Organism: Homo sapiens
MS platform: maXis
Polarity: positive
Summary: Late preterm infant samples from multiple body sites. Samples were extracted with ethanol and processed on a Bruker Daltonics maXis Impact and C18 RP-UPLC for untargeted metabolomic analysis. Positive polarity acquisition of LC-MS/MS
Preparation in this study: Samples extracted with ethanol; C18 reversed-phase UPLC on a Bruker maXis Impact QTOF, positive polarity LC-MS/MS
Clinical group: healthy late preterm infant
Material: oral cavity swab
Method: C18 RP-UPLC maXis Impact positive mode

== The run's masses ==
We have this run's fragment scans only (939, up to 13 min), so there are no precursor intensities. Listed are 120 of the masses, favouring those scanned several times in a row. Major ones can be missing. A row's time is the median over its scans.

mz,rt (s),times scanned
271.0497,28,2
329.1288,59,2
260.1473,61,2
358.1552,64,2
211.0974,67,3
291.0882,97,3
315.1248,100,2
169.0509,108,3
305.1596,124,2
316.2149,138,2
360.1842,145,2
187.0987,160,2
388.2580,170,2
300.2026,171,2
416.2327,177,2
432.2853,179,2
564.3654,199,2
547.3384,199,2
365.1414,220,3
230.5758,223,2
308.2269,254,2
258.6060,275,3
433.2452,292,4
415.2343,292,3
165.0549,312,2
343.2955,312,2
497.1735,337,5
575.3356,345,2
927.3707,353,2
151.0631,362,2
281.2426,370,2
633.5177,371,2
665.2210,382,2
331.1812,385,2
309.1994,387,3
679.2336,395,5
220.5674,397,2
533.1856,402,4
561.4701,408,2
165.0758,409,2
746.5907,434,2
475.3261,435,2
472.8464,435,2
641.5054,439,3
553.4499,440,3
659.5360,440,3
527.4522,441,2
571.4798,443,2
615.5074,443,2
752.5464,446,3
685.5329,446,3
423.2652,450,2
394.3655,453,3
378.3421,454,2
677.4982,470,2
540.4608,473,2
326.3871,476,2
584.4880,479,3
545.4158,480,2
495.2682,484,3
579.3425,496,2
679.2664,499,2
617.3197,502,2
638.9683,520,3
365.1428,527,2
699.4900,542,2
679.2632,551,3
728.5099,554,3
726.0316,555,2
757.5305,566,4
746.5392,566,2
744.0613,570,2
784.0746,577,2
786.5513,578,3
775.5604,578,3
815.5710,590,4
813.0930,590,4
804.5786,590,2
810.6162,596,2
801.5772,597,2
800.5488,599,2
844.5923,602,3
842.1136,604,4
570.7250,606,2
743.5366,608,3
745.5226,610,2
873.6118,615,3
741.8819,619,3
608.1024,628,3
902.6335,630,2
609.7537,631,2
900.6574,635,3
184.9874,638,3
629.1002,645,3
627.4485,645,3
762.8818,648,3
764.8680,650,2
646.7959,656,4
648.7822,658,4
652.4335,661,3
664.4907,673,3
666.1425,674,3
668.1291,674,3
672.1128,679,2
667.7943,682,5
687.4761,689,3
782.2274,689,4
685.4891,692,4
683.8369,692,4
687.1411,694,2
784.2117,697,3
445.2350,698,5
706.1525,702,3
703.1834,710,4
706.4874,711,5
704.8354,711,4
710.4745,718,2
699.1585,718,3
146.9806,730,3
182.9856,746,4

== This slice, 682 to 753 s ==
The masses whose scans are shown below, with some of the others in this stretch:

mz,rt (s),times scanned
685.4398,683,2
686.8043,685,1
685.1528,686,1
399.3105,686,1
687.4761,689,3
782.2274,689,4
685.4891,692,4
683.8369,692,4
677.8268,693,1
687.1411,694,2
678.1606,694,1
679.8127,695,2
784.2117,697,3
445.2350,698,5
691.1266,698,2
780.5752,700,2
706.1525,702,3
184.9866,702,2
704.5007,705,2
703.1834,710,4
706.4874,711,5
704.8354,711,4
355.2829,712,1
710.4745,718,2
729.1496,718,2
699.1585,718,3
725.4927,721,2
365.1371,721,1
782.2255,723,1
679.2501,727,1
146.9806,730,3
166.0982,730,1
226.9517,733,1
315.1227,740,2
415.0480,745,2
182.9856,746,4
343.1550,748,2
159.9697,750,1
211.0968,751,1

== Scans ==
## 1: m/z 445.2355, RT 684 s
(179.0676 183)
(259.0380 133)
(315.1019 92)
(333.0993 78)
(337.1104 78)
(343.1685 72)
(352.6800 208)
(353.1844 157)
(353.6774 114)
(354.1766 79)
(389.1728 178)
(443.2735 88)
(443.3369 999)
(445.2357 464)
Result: Tentative composition C20H39NaO7P+. This ion alone may not settle the call. Some main peaks are unassigned, so the spectrum may be mixed.

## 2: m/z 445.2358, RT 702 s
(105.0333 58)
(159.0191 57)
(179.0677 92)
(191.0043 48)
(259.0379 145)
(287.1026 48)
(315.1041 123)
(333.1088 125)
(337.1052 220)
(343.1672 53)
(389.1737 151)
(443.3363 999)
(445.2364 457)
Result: Tentative composition C20H39NaO7P+. This scan alone may not settle the call. Some main peaks are unassigned, so the spectrum may be mixed.

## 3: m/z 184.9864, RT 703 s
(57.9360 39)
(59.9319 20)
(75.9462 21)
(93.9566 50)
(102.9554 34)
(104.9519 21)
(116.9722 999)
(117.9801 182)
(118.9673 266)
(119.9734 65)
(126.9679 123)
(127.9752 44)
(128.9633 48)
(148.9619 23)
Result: Likely inorganic or metal-containing ion. Confidence 0.80.

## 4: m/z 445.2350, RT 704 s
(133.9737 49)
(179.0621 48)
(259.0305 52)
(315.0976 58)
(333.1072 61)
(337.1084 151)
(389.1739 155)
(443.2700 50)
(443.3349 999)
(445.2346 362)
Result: Tentative composition C20H39NaO7P+. Some main peaks are unassigned, so the spectrum may be mixed.

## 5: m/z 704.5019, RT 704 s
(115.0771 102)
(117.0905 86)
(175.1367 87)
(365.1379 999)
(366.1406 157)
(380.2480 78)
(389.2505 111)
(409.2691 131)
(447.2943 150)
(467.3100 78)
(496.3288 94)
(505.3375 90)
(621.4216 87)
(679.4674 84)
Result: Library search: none. Ranked ion formulas (unconfirmed): C43H66N3O5+ 0.08.

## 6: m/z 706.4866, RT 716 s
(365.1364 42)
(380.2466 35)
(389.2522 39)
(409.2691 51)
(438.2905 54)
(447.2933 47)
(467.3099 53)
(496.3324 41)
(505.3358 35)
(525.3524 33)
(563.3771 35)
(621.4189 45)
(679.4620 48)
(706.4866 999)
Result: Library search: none. Ranked ion formulas (unconfirmed): C40H68NO9+ 0.14.

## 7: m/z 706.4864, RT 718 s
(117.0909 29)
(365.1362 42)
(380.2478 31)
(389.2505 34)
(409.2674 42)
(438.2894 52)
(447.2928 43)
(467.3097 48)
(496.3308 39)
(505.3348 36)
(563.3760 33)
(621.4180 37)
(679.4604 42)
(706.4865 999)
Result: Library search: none. Ranked ion formulas (unconfirmed): C40H68NO9+ 0.12.

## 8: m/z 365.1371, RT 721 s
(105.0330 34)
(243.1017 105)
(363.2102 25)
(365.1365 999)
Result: [M+Na]+ of C20H22O5; a weak lead is Di(propylene glycol) dibenzoate, CC(COCC(C)OC(=O)c1ccccc1)OC(=O)c1ccccc1 or something close to it. Confidence 0.70.
Chance of each structure for C20H22O5 [M+Na]+: Di(propylene glycol) dibenzoate, CC(COCC(C)OC(=O)c1ccccc1)OC(=O)c1ccccc1: 23%; [2-(benzoyloxymethyl)-2-(hydroxymethyl)butyl] benzoate, CCC(CO)(COC(=O)c1ccccc1)COC(=O)c1ccccc1: 11%; 3-(3-benzoyloxypropoxy)propyl benzoate, O=C(OCCCOCCCOC(=O)c1ccccc1)c1ccccc1: 7%; 1-(1-benzoyloxypropoxy)propyl benzoate, CCC(OC(=O)c1ccccc1)OC(CC)OC(=O)c1ccccc1: 5%; 2-(2-benzoyloxypropoxy)propyl benzoate, CC(COC(=O)c1ccccc1)OCC(C)OC(=O)c1ccccc1: 4%; something else: 50%

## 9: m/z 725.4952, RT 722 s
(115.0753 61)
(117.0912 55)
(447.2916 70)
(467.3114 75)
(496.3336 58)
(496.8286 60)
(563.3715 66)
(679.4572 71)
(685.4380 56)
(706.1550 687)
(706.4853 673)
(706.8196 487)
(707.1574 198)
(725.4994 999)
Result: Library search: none. No formula scored well. Mass differences fit C2H6O to 679.4572.

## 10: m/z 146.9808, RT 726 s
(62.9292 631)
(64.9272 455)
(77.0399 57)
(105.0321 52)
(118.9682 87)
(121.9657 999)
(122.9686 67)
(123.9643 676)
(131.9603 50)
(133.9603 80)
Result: Likely inorganic or metal-containing ion. Confidence 0.80.

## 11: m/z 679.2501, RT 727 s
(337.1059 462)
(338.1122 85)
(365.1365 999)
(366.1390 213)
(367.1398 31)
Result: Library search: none. Ranked ion formulas (unconfirmed): C29H43O18+ 0.09.

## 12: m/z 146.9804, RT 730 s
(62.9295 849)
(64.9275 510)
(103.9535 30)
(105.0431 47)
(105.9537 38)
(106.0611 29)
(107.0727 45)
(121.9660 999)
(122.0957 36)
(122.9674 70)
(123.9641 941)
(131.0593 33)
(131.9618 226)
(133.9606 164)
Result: Likely inorganic or metal-containing ion. Confidence 0.80.

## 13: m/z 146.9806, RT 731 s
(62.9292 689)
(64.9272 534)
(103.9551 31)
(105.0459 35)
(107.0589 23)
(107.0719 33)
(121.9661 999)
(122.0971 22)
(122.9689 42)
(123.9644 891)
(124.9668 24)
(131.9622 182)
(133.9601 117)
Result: Likely inorganic or metal-containing ion. Confidence 0.80.

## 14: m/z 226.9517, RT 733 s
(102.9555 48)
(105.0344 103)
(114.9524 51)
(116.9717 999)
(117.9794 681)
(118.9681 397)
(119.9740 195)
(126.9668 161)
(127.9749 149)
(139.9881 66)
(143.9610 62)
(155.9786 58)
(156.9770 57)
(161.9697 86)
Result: Likely salt cluster ion. Confidence 0.80.

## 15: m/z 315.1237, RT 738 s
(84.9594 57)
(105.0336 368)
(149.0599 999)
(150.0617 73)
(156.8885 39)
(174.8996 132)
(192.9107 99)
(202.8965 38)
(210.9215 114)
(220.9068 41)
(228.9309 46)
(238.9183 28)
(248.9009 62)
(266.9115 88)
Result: [M+H]+ of C18H18O5, probably Diethylene glycol dibenzoate, O=C(OCCOCCOC(=O)c1ccccc1)c1ccccc1. This scan alone may not settle the call. Confidence 0.75.
Chance of each structure for C18H18O5 [M+H]+: Diethylene glycol dibenzoate, O=C(OCCOCCOC(=O)c1ccccc1)c1ccccc1: 75%; something else: 25%
Peaks: m/z 105.0336 C7H5O+ benzoyl; m/z 149.0599 C9H9O2+ (*CCOC(=O)c1ccccc1)

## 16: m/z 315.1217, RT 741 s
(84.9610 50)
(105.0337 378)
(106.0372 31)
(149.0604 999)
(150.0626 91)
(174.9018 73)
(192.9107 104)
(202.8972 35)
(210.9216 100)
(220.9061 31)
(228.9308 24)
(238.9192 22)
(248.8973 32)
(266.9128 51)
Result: [M+H]+ of C18H18O5, probably Diethylene glycol dibenzoate, O=C(OCCOCCOC(=O)c1ccccc1)c1ccccc1. This scan alone may not settle the call. Confidence 0.75.
Chance of each structure for C18H18O5 [M+H]+: Diethylene glycol dibenzoate, O=C(OCCOCCOC(=O)c1ccccc1)c1ccccc1: 75%; something else: 25%
Peaks: m/z 105.0337 C7H5O+ benzoyl; m/z 149.0604 C9H9O2+ (*CCOC(=O)c1ccccc1)

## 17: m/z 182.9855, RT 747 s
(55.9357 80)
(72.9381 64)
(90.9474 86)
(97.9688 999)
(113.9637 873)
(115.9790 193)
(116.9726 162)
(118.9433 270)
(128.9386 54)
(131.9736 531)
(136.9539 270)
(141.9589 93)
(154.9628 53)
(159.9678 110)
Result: Likely inorganic or metal-containing ion. Confidence 0.80.

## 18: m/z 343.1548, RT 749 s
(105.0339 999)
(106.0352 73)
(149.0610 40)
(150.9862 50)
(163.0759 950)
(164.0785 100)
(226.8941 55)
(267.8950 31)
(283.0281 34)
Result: [M+H]+ of C20H22O5; best candidate, uncertain: Di(propylene glycol) dibenzoate, CC(COCC(C)OC(=O)c1ccccc1)OC(=O)c1ccccc1. Confidence 0.60. Likely class: Benzene and substituted derivatives.
Chance of each structure for C20H22O5 [M+H]+: Di(propylene glycol) dibenzoate, CC(COCC(C)OC(=O)c1ccccc1)OC(=O)c1ccccc1: 60%; 2-(2-benzoyloxypropoxy)propyl benzoate, CC(COC(=O)c1ccccc1)OCC(C)OC(=O)c1ccccc1: 11%; 3-(3-benzoyloxypropoxy)propyl benzoate, O=C(OCCCOCCCOC(=O)c1ccccc1)c1ccccc1: 10%; 2-(1-benzoyloxypropan-2-yloxy)propyl benzoate, CC(COC(=O)c1ccccc1)OC(C)COC(=O)c1ccccc1: 9%; something else: 10%
Peaks: m/z 105.0339 C7H5O+; m/z 163.0759 C10H11O2+ loss of C10H12O3

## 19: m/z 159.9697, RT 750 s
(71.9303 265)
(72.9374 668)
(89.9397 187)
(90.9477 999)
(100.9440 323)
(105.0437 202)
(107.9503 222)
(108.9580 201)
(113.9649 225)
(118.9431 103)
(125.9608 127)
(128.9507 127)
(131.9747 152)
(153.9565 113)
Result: Likely inorganic or metal-containing ion. Confidence 0.80.

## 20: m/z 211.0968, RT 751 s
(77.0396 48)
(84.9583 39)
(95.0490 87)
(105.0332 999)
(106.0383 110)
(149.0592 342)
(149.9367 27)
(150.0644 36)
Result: [M+H]+ of C11H14O4, probably 2-(2-Hydroxyethoxy)ethyl benzoate, O=C(OCCOCCO)c1ccccc1. Confidence 0.74. Likely class: Benzene and substituted derivatives.
Chance of each structure for C11H14O4 [M+H]+: 2-(2-Hydroxyethoxy)ethyl benzoate, O=C(OCCOCCO)c1ccccc1: 74%; something else: 26%
Peaks: m/z 77.0396 C6H5+ phenyl; m/z 95.0490 C6H7O+ loss of C5H8O3; m/z 105.0332 C7H5O+ benzoyl; m/z 149.0592 C9H9O2+ (*CCOC(=O)c1ccccc1)

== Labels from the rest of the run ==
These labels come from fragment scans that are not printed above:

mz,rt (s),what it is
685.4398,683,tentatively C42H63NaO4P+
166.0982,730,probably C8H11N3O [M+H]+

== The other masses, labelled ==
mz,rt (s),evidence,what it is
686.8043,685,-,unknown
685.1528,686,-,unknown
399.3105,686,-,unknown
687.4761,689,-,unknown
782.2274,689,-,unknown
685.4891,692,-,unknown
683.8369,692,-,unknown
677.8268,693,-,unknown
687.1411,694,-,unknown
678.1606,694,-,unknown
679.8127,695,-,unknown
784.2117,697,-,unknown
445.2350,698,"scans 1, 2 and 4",tentatively C20H39NaO7P+ (the spectrum may be mixed)
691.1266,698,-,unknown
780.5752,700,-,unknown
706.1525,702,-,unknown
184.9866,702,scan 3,probably an inorganic or metal-containing ion
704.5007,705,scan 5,unknown
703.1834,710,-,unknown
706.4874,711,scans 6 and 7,unknown
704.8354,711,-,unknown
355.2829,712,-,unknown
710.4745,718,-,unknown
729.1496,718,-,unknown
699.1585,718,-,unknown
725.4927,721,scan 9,unknown
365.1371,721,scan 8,"tentatively Di(propylene glycol) dibenzoate or an isomer, C20H22O5 [M+Na]+, usually a lab contaminant"
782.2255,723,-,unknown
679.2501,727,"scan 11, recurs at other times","unknown (perhaps background, or a peak's tail)"
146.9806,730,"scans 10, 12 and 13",probably an inorganic or metal-containing ion
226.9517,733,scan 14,probably a salt cluster ion
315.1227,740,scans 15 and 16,"likely Diethylene glycol dibenzoate, C18H18O5 [M+H]+, usually a lab contaminant"
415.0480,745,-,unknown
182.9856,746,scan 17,probably an inorganic or metal-containing ion
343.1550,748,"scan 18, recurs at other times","tentatively Di(propylene glycol) dibenzoate, C20H22O5 [M+H]+, usually a lab contaminant (perhaps background, or a peak's tail)"
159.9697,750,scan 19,probably an inorganic or metal-containing ion
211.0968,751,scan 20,"likely 2-(2-Hydroxyethoxy)ethyl benzoate, C11H14O4 [M+H]+, usually a lab contaminant"